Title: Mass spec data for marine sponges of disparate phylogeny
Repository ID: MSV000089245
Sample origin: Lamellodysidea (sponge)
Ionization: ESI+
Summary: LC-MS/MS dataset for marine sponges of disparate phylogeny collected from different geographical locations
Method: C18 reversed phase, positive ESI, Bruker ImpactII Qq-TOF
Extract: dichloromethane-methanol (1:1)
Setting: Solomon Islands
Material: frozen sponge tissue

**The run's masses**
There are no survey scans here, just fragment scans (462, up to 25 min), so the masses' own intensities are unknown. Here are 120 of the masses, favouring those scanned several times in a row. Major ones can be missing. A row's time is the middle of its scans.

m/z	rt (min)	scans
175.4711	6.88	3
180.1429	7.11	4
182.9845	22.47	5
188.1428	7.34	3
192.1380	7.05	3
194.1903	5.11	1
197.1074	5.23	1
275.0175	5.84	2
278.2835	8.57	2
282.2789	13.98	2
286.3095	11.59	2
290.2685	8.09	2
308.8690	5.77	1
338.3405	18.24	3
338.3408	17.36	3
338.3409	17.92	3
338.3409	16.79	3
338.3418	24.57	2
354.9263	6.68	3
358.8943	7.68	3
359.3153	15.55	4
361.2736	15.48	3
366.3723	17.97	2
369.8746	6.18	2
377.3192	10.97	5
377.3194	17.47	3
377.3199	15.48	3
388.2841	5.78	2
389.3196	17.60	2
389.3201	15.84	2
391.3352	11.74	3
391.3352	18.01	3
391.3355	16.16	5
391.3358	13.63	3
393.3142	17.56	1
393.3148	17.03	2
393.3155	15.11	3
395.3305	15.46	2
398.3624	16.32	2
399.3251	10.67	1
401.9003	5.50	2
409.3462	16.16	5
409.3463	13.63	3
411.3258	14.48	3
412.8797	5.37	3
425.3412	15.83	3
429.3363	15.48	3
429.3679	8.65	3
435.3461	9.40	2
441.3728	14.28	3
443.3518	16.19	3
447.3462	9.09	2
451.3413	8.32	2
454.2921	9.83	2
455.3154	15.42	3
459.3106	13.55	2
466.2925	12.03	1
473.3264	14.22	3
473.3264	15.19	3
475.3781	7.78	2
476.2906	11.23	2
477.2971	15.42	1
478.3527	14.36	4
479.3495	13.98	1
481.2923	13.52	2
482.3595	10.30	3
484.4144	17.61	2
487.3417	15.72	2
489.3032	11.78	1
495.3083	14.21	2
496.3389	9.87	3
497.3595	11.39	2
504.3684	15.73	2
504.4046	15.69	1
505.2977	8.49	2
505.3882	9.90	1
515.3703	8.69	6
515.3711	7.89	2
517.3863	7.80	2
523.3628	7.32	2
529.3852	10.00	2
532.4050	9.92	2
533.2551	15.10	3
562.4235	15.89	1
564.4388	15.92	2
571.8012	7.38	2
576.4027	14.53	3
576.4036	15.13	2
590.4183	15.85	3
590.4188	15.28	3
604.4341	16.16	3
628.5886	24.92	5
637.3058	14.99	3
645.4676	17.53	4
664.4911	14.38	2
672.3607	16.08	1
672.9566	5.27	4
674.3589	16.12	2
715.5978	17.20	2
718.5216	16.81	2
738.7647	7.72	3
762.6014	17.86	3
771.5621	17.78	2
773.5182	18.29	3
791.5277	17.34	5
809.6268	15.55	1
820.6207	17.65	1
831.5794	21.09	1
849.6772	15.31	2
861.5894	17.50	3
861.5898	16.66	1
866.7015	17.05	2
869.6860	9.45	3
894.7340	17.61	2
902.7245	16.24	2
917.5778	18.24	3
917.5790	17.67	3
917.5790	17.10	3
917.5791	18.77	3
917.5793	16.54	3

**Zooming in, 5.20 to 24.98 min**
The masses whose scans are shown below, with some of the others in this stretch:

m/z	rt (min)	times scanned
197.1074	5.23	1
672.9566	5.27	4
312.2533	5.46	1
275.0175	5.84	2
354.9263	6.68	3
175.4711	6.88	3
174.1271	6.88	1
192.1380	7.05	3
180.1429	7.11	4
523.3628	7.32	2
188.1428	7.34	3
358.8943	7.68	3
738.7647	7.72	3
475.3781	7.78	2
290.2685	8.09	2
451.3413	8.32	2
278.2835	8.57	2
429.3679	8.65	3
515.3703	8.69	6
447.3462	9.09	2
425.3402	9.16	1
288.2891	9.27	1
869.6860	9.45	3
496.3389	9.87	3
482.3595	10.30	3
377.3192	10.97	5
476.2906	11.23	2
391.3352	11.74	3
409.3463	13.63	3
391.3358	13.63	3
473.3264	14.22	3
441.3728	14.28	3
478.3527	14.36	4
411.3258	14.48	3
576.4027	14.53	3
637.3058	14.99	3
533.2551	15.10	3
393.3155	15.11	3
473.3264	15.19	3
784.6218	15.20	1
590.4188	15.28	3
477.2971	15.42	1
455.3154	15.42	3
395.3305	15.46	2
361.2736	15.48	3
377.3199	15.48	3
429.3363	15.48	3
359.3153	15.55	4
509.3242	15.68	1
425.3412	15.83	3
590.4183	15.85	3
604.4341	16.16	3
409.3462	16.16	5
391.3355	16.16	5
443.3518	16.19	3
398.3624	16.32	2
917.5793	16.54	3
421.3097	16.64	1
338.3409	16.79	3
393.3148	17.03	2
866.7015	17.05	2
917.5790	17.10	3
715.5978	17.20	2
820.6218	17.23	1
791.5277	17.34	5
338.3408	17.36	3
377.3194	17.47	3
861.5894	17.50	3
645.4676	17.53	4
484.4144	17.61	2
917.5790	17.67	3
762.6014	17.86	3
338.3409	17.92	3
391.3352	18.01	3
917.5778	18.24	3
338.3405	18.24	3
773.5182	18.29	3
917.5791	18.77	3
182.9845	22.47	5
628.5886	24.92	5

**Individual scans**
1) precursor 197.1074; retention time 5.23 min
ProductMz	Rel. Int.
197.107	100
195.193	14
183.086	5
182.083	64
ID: C13H13N2+; most likely C13H12N2 as [M+H]+. No structure assigned.
Ranked candidates for C13H12N2 [M+H]+: Ethylbeta-carboline, CCc1nccc2c1[nH]c1ccccc12: 13%; not listed: 87%

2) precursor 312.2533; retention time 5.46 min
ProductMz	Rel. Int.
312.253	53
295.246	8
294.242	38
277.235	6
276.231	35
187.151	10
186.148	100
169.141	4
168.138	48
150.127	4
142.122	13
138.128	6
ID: C18H34NO3+; most likely C18H33NO3 as [M+H]+. No structure assigned.
Assigned peaks: 138.128 = C9H16N+; 142.122 = C8H16NO+; 150.127 = C10H16N+; 168.138 = C10H18NO+; 186.148 = C10H20NO2+; 276.231 = C18H30NO+; 294.242 = C18H32NO2+; 312.253 = C18H34NO3+ (precursor)

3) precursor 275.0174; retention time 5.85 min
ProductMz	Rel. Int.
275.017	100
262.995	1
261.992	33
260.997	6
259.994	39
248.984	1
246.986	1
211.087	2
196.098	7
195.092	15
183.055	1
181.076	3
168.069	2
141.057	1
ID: C13H12BrN2+; most likely C13H11BrN2 as [M+H]+. No structure assigned. Likely class: Harmala alkaloids.
Ranked candidates for C13H11BrN2 [M+H]+: 7-bromo-1-ethyl-9H-pyrido[3,4-b]indole, CCc1nccc2c1[nH]c1cc(Br)ccc12: 20%; CCc1nccc2c1[nH]c1ccc(Br)cc12: 15%; not listed: 65%
Assigned peaks: 181.076 = C12H9N2+; 195.092 = C13H11N2+; 275.017 = C13H12BrN2+ (precursor)

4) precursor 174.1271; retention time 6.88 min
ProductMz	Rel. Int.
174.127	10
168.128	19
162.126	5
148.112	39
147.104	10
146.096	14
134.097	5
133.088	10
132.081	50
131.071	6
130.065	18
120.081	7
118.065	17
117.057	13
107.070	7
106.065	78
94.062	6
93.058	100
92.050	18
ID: The ion is C12H16N+.
Assigned peaks: 92.050 = C6H6N+; 106.065 = C7H8N+; 118.065 = C8H8N+; 120.081 = C8H10N+; 130.065 = C9H8N+; 132.081 = C9H10N+; 134.097 = C9H12N+; 146.096 = C10H12N+; 148.112 = C10H14N+; 174.127 = C12H16N+ (precursor)

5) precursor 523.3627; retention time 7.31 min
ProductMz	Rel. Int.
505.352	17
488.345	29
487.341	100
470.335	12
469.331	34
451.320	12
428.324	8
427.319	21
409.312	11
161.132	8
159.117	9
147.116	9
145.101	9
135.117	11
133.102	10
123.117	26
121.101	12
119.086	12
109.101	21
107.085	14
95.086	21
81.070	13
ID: The ion is C30H51O7+.
Assigned peaks: 81.070 = C6H9+; 95.086 = C7H11+; 107.085 = C8H11+; 109.101 = C8H13+; 119.086 = C9H11+; 121.101 = C9H13+; 123.117 = C9H15+; 133.102 = C10H13+; 135.117 = C10H15+; 145.101 = C11H13+; 147.116 = C11H15+; 159.117 = C12H15+; 161.132 = C12H17+; 409.312 = C28H41O2+; 427.319 = C28H43O3+; 451.320 = C30H43O3+; 469.331 = C30H45O4+; 487.341 = C30H47O5+; 505.352 = C30H49O6+

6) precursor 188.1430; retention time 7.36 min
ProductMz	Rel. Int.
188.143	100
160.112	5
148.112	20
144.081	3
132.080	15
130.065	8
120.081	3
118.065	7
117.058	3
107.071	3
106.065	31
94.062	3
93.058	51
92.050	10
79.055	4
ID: C13H18N+; most likely C13H17N as [M+H]+. No structure assigned.
Assigned peaks: 79.055 = C6H7+; 92.050 = C6H6N+; 106.065 = C7H8N+; 118.065 = C8H8N+; 120.081 = C8H10N+; 130.065 = C9H8N+; 132.080 = C9H10N+; 144.081 = C10H10N+; 148.112 = C10H14N+; 160.112 = C11H14N+; 188.143 = C13H18N+ (precursor)

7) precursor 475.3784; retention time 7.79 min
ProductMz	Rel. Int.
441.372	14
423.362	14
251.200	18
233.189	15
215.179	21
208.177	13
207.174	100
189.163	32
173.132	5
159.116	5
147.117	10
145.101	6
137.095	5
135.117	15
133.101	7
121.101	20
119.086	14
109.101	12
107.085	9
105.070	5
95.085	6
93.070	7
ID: The ion is C30H51O4+.
Assigned peaks: 93.070 = C7H9+; 95.085 = C7H11+; 105.070 = C8H9+; 107.085 = C8H11+; 109.101 = C8H13+; 119.086 = C9H11+; 121.101 = C9H13+; 133.101 = C10H13+; 135.117 = C10H15+; 137.095 = C9H13O+; 145.101 = C11H13+; 147.117 = C11H15+; 159.116 = C12H15+; 173.132 = C13H17+; 189.163 = C14H21+; 207.174 = C14H23O+; 215.179 = C16H23+; 233.189 = C16H25O+; 251.200 = C16H27O2+

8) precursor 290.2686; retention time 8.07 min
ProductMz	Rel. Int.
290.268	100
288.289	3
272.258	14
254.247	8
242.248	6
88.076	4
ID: C16H36NO3+; most likely C16H35NO3 as [M+H]+. No structure assigned.
Assigned peaks: 88.076 = C4H10NO+; 242.248 = C15H32NO+; 254.247 = C16H32NO+; 272.258 = C16H34NO2+; 290.268 = C16H36NO3+ (precursor)

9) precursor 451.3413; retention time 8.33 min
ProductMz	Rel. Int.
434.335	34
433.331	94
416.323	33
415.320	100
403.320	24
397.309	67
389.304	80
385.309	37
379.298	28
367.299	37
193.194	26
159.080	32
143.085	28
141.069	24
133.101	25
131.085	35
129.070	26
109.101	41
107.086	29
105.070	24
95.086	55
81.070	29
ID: The ion is C27H47O5+.
Assigned peaks: 81.070 = C6H9+; 95.086 = C7H11+; 105.070 = C8H9+; 107.086 = C8H11+; 109.101 = C8H13+; 129.070 = C10H9+; 131.085 = C10H11+; 133.101 = C10H13+; 141.069 = C11H9+; 143.085 = C11H11+; 159.080 = C11H11O+; 193.194 = C14H25+; 367.299 = C26H39O+; 379.298 = C27H39O+; 385.309 = C26H41O2+; 389.304 = C25H41O3+; 397.309 = C27H41O2+; 403.320 = C26H43O3+; 415.320 = C27H43O3+; 433.331 = C27H45O4+

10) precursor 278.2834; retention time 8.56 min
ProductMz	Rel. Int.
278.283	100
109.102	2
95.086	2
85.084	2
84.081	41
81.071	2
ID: The ion is C19H36N+.
Ranked candidates for C19H35N [M+H]+: Perhexiline, C1CCC(C(CC2CCCCN2)C2CCCCC2)CC1: 18%; C=CCCCCCCCC1CCC2CCCCC(C)N12: 8%; 277D 2,5-Pyrrolidine trans, C=CCCCCCCCC1CCC(CCCCC=C)N1: 5%; not listed: 69%
Assigned peaks: 81.071 = C6H9+; 84.081 = C5H10N+; 95.086 = C7H11+; 109.102 = C8H13+; 278.283 = C19H36N+ (precursor)

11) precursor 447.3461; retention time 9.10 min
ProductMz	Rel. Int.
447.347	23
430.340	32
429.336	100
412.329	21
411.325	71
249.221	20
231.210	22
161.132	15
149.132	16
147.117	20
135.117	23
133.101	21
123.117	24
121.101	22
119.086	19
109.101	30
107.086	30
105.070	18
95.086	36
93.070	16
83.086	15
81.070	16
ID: The ion is C28H47O4+.
Assigned peaks: 81.070 = C6H9+; 83.086 = C6H11+; 93.070 = C7H9+; 95.086 = C7H11+; 105.070 = C8H9+; 107.086 = C8H11+; 109.101 = C8H13+; 119.086 = C9H11+; 121.101 = C9H13+; 123.117 = C9H15+; 133.101 = C10H13+; 135.117 = C10H15+; 147.117 = C11H15+; 149.132 = C11H17+; 161.132 = C12H17+; 231.210 = C17H27+; 249.221 = C17H29O+; 411.325 = C28H43O2+; 429.336 = C28H45O3+; 447.347 = C28H47O4+ (precursor)

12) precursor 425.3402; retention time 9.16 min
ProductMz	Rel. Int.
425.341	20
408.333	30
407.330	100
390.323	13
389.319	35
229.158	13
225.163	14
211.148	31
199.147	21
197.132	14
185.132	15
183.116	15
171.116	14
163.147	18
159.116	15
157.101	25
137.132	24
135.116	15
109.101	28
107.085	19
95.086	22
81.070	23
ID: Best ion formula, uncertain: C29H45O2+.
Assigned peaks: 81.070 = C6H9+; 95.086 = C7H11+; 107.085 = C8H11+; 109.101 = C8H13+; 135.116 = C10H15+; 137.132 = C10H17+; 157.101 = C12H13+; 159.116 = C12H15+; 163.147 = C12H19+; 171.116 = C13H15+; 183.116 = C14H15+; 185.132 = C14H17+; 197.132 = C15H17+; 199.147 = C15H19+; 211.148 = C16H19+; 225.163 = C17H21+; 229.158 = C16H21O+; 389.319 = C29H41+; 407.330 = C29H43O+; 425.341 = C29H45O2+ (precursor)

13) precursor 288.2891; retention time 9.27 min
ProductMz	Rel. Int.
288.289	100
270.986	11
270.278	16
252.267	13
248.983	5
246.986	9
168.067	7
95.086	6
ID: C17H38NO2+; most likely C17H37NO2 as [M+H]+. No structure assigned.
Assigned peaks: 95.086 = C7H11+; 252.267 = C17H34N+; 270.278 = C17H36NO+; 288.289 = C17H38NO2+ (precursor)

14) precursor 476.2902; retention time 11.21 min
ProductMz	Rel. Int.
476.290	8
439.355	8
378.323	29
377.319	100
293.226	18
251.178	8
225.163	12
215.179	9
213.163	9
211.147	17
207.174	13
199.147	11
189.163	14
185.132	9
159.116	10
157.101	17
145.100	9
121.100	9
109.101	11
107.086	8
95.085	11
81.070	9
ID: Small ions: 107.086 C8H11+, 95.085 C7H11+, 81.070 C6H9+. Formula: undetermined. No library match.

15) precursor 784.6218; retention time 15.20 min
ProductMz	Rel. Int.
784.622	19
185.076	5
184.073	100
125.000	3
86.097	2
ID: The ion is C45H87NO7P+. Likely class: Glycerophospholipids.
Assigned peaks: 184.073 = C5H15NO4P+; 784.622 = C45H87NO7P+ (precursor)

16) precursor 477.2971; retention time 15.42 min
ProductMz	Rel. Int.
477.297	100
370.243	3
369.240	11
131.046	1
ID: C29H42NaO4+; most likely C29H42O4 as [M+Na]+. No structure assigned.
Assigned peaks: 131.046 = C7H8NaO+; 477.297 = C29H42NaO4+ (precursor)

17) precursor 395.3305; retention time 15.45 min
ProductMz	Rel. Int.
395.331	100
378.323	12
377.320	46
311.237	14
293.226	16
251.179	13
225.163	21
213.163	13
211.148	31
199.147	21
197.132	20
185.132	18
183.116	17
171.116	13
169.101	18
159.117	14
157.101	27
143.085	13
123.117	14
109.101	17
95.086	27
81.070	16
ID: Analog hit: Ergosterol | CC(C)C(C)C=CC(C)C1CCC2C3=CC=C4CC(O)CCC4(C)C3CCC21C | [M+H]+ | delta -2.0157 | -H2. Formula C28H42O, [M+H]+. Probably two fewer hydrogens (one more ring or double bond); the site is not known. The scaffold is a hypothesis.
Assigned peaks: 81.070 = C6H9+; 95.086 = C7H11+; 109.101 = C8H13+; 123.117 = C9H15+; 143.085 = C11H11+; 157.101 = C12H13+; 159.117 = C12H15+; 169.101 = C13H13+; 171.116 = C13H15+; 183.116 = C14H15+; 185.132 = C14H17+; 197.132 = C15H17+; 199.147 = C15H19+; 211.148 = C16H19+; 213.163 = C16H21+; 225.163 = C17H21+; 251.179 = C19H23+; 293.226 = C22H29+; 311.237 = C22H31O+; 377.320 = C28H41+; 395.331 = C28H43O+ (precursor)

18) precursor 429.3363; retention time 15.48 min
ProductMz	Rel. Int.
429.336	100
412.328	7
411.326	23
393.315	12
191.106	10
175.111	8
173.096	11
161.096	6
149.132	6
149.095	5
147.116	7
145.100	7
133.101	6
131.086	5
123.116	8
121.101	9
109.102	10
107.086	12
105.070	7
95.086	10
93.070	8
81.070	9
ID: Level 3: C28H44O3 | [M+H]+ | Ergosterol peroxide or isomer | CC(C)C(C)C=CC(C)C1CCC2C1(C)CCC1C23C=CC2(CC(O)CCC12C)OO3.
Assigned peaks: 81.070 = C6H9+; 93.070 = C7H9+; 95.086 = C7H11+; 105.070 = C8H9+; 107.086 = C8H11+; 109.102 = C8H13+; 121.101 = C9H13+; 123.116 = C9H15+; 131.086 = C10H11+; 133.101 = C10H13+; 145.100 = C11H13+; 147.116 = C11H15+; 149.095 = C10H13O+; 149.132 = C11H17+; 161.096 = C11H13O+; 173.096 = C12H13O+; 175.111 = C12H15O+; 191.106 = C12H15O2+; 393.315 = C28H41O+; 411.326 = C28H43O2+; 429.336 = C28H45O3+ (precursor)

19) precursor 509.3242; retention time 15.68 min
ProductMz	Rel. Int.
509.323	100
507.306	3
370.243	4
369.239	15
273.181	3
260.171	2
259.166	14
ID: C30H46NaO5+; most likely C30H46O5 as [M+Na]+. No structure assigned.
Assigned peaks: 259.166 = C15H24NaO2+; 273.181 = C16H26NaO2+; 369.239 = C22H34NaO3+; 509.323 = C30H46NaO5+ (precursor)

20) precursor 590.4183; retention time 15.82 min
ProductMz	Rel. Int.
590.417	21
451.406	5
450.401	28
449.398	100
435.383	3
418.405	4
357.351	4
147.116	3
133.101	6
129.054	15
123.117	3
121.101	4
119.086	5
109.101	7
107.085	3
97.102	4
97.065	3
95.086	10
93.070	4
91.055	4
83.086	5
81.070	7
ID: The ion is C31H61NO7P+.
Assigned peaks: 81.070 = C6H9+; 83.086 = C6H11+; 95.086 = C7H11+; 97.102 = C7H13+; 109.101 = C8H13+; 119.086 = C9H11+; 121.101 = C9H13+; 129.054 = C6H9O3+; 133.101 = C10H13+; 357.351 = C26H45+; 449.398 = C29H53O3+; 590.417 = C31H61NO7P+ (precursor)

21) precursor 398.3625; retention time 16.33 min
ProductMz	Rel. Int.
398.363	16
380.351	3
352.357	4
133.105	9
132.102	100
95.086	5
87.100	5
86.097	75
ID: [M+H]+ of C24H47NO3; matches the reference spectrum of C(CC)CCCCCCCCCCCCCCC(=O)NC(CC(C)C)C(=O)O. Branching and double-bond position are not determined by this spectrum.
Assigned peaks: 86.097 = C5H12N+; 95.086 = C7H11+; 132.102 = C6H14NO2+; 398.363 = C24H48NO3+ (precursor)

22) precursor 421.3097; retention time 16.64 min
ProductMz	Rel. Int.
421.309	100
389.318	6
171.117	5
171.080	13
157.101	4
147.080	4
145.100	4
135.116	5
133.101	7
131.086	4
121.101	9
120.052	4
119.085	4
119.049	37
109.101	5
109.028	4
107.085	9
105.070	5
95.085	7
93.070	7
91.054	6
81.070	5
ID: The ion is C29H41O2+.
Assigned peaks: 81.070 = C6H9+; 91.054 = C7H7+; 93.070 = C7H9+; 95.085 = C7H11+; 105.070 = C8H9+; 107.085 = C8H11+; 109.028 = C6H5O2+; 109.101 = C8H13+; 119.049 = C8H7O+; 119.085 = C9H11+; 121.101 = C9H13+; 131.086 = C10H11+; 133.101 = C10H13+; 135.116 = C10H15+; 145.100 = C11H13+; 147.080 = C10H11O+; 157.101 = C12H13+; 171.080 = C12H11O+; 171.117 = C13H15+; 421.309 = C29H41O2+ (precursor)

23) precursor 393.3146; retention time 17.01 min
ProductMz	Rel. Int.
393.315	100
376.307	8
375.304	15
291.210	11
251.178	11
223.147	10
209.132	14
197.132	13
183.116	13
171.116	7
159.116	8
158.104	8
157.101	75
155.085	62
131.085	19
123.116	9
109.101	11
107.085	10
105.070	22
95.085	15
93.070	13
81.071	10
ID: The ion is C28H41O+.
Assigned peaks: 81.071 = C6H9+; 93.070 = C7H9+; 95.085 = C7H11+; 105.070 = C8H9+; 107.085 = C8H11+; 109.101 = C8H13+; 123.116 = C9H15+; 131.085 = C10H11+; 155.085 = C12H11+; 157.101 = C12H13+; 159.116 = C12H15+; 171.116 = C13H15+; 183.116 = C14H15+; 197.132 = C15H17+; 209.132 = C16H17+; 223.147 = C17H19+; 251.178 = C19H23+; 291.210 = C22H27+; 375.304 = C28H39+; 393.315 = C28H41O+ (precursor)

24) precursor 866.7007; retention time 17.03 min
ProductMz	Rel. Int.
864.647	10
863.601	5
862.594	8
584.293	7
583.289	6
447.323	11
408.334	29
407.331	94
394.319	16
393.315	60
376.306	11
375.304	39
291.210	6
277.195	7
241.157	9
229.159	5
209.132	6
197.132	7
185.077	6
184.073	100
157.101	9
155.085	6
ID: Precursor ion composition C51H97NO7P+; no structure assigned.
Assigned peaks: 155.085 = C12H11+; 157.101 = C12H13+; 184.073 = C5H15NO4P+; 197.132 = C15H17+; 209.132 = C16H17+; 229.159 = C16H21O+

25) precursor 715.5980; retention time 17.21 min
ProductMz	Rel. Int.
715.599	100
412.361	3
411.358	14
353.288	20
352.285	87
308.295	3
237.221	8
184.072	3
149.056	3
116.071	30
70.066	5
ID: C42H80N2NaO5+; most likely C42H80N2O5 as [M+Na]+. No structure assigned. This ion alone may not settle the call.
Assigned peaks: 70.066 = C4H8N+; 116.071 = C5H10NO2+; 237.221 = C16H29O+; 715.599 = C42H80N2NaO5+ (precursor)

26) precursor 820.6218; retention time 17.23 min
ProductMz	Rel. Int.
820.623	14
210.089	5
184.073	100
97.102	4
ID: C48H87NO7P+; most likely C48H86NO7P as [M+H]+. No structure assigned.
Assigned peaks: 97.102 = C7H13+; 184.073 = C5H15NO4P+; 210.089 = C7H17NO4P+; 820.623 = C48H87NO7P+ (precursor)

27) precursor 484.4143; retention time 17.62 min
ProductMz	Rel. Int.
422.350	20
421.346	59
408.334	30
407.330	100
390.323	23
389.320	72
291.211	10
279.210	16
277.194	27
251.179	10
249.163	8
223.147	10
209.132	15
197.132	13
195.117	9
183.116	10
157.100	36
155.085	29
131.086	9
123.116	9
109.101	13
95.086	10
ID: Formula candidates: C32H54NO2+, score 0.68. If right, neutral C32H53NO2, [M+H]+. Under C32H54NO2+: assigned product ions: 421.346 C30H45O+, 407.330 C29H43O+, 389.320 C29H41+, 251.179 C19H23+, 249.163 C19H21+, 223.147 C17H19+, 209.132 C16H17+, 197.132 C15H17+, 195.117 C15H15+, 183.116 C14H15+, 157.100 C12H13+, 155.085 C12H11+, 131.086 C10H11+, 123.116 C9H15+, 109.101 C8H13+, 95.086 C7H11+. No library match.

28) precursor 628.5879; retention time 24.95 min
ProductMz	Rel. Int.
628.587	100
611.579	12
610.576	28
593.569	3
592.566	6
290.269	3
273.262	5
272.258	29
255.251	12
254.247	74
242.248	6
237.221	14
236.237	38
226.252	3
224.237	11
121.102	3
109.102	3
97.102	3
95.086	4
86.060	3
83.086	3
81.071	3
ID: C38H78NO5+; most likely C38H77NO5 as [M+H]+. No structure assigned.
Assigned peaks: 83.086 = C6H11+; 86.060 = C4H8NO+; 95.086 = C7H11+; 97.102 = C7H13+; 224.237 = C15H30N+; 226.252 = C15H32N+; 236.237 = C16H30N+; 237.221 = C16H29O+; 242.248 = C15H32NO+; 254.247 = C16H32NO+; 272.258 = C16H34NO2+; 592.566 = C38H74NO3+; 610.576 = C38H76NO4+; 628.587 = C38H78NO5+ (precursor)

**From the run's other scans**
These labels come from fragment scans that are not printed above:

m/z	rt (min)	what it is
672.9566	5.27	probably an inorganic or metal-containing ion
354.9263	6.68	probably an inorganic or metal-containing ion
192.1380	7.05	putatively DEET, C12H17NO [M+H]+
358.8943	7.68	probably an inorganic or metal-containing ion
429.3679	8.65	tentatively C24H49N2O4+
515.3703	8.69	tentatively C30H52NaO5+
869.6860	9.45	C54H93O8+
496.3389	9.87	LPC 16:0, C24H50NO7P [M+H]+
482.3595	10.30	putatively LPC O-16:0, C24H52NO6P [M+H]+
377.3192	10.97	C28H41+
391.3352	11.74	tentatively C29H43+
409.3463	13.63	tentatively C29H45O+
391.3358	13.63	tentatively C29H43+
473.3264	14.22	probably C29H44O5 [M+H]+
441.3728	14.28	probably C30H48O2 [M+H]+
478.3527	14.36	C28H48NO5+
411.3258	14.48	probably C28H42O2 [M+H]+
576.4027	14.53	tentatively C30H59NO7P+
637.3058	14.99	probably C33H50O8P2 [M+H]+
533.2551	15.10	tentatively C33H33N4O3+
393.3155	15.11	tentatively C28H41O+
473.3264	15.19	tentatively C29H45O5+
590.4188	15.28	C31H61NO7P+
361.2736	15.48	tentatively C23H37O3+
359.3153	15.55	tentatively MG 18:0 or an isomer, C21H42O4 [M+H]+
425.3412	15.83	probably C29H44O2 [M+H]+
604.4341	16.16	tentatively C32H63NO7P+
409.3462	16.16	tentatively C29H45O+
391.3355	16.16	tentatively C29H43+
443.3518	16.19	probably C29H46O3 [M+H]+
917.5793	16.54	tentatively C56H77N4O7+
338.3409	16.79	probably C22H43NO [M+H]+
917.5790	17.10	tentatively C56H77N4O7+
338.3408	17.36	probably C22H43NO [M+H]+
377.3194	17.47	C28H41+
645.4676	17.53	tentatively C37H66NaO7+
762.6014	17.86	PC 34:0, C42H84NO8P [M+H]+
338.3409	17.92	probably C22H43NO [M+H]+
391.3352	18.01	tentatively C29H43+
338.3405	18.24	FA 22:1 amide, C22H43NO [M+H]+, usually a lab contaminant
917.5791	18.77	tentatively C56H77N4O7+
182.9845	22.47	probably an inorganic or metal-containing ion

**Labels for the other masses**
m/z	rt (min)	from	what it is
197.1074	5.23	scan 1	probably C13H12N2 [M+H]+
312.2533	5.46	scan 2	probably C18H33NO3 [M+H]+
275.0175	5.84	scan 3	probably C13H11BrN2 [M+H]+
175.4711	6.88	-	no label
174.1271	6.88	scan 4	C12H16N+
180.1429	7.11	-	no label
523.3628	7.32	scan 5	C30H51O7+
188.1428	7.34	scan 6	probably C13H17N [M+H]+
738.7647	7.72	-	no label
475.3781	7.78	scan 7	C30H51O4+
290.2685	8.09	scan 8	probably C16H35NO3 [M+H]+
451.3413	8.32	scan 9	C27H47O5+
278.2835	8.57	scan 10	C19H36N+
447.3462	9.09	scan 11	C28H47O4+
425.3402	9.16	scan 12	tentatively C29H45O2+
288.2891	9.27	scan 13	probably C17H37NO2 [M+H]+
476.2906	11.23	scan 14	no label
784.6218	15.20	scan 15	C45H87NO7P+
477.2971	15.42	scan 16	probably C29H42O4 [M+Na]+
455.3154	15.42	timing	probably [M+H]+ of the molecule that gives 477.2971 (C29H42O4)
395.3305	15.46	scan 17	probably C28H42O [M+H]+
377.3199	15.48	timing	probably [M+H-H2O]+ of the molecule that gives 395.3305 (C28H42O)
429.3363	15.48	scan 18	tentatively Ergosterol peroxide or an isomer, C28H44O3 [M+H]+
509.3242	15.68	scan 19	probably C30H46O5 [M+Na]+
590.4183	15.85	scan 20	C31H61NO7P+
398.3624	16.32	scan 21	putatively CCCCCCCCCCCCCCCCCC(=O)NC(CC(C)C)C(=O)O or an isomer, C24H47NO3 [M+H]+
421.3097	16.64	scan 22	C29H41O2+
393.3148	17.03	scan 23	C28H41O+
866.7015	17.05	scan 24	C51H97NO7P+
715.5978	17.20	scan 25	probably C42H80N2O5 [M+Na]+
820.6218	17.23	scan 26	probably C48H86NO7P [M+H]+
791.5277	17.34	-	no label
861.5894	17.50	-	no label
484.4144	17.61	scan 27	no label
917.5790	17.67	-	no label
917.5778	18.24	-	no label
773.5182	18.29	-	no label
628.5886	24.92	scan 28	probably C38H77NO5 [M+H]+

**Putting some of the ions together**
- At 15.42 min, 2 masses probably come from one molecule, C29H42O4: 477.2971 [M+Na]+ and 455.3154 [M+H]+.
- At 15.46 min, 2 masses probably come from one molecule, C28H42O: 395.3305 [M+H]+ and 377.3199 [M+H-H2O]+.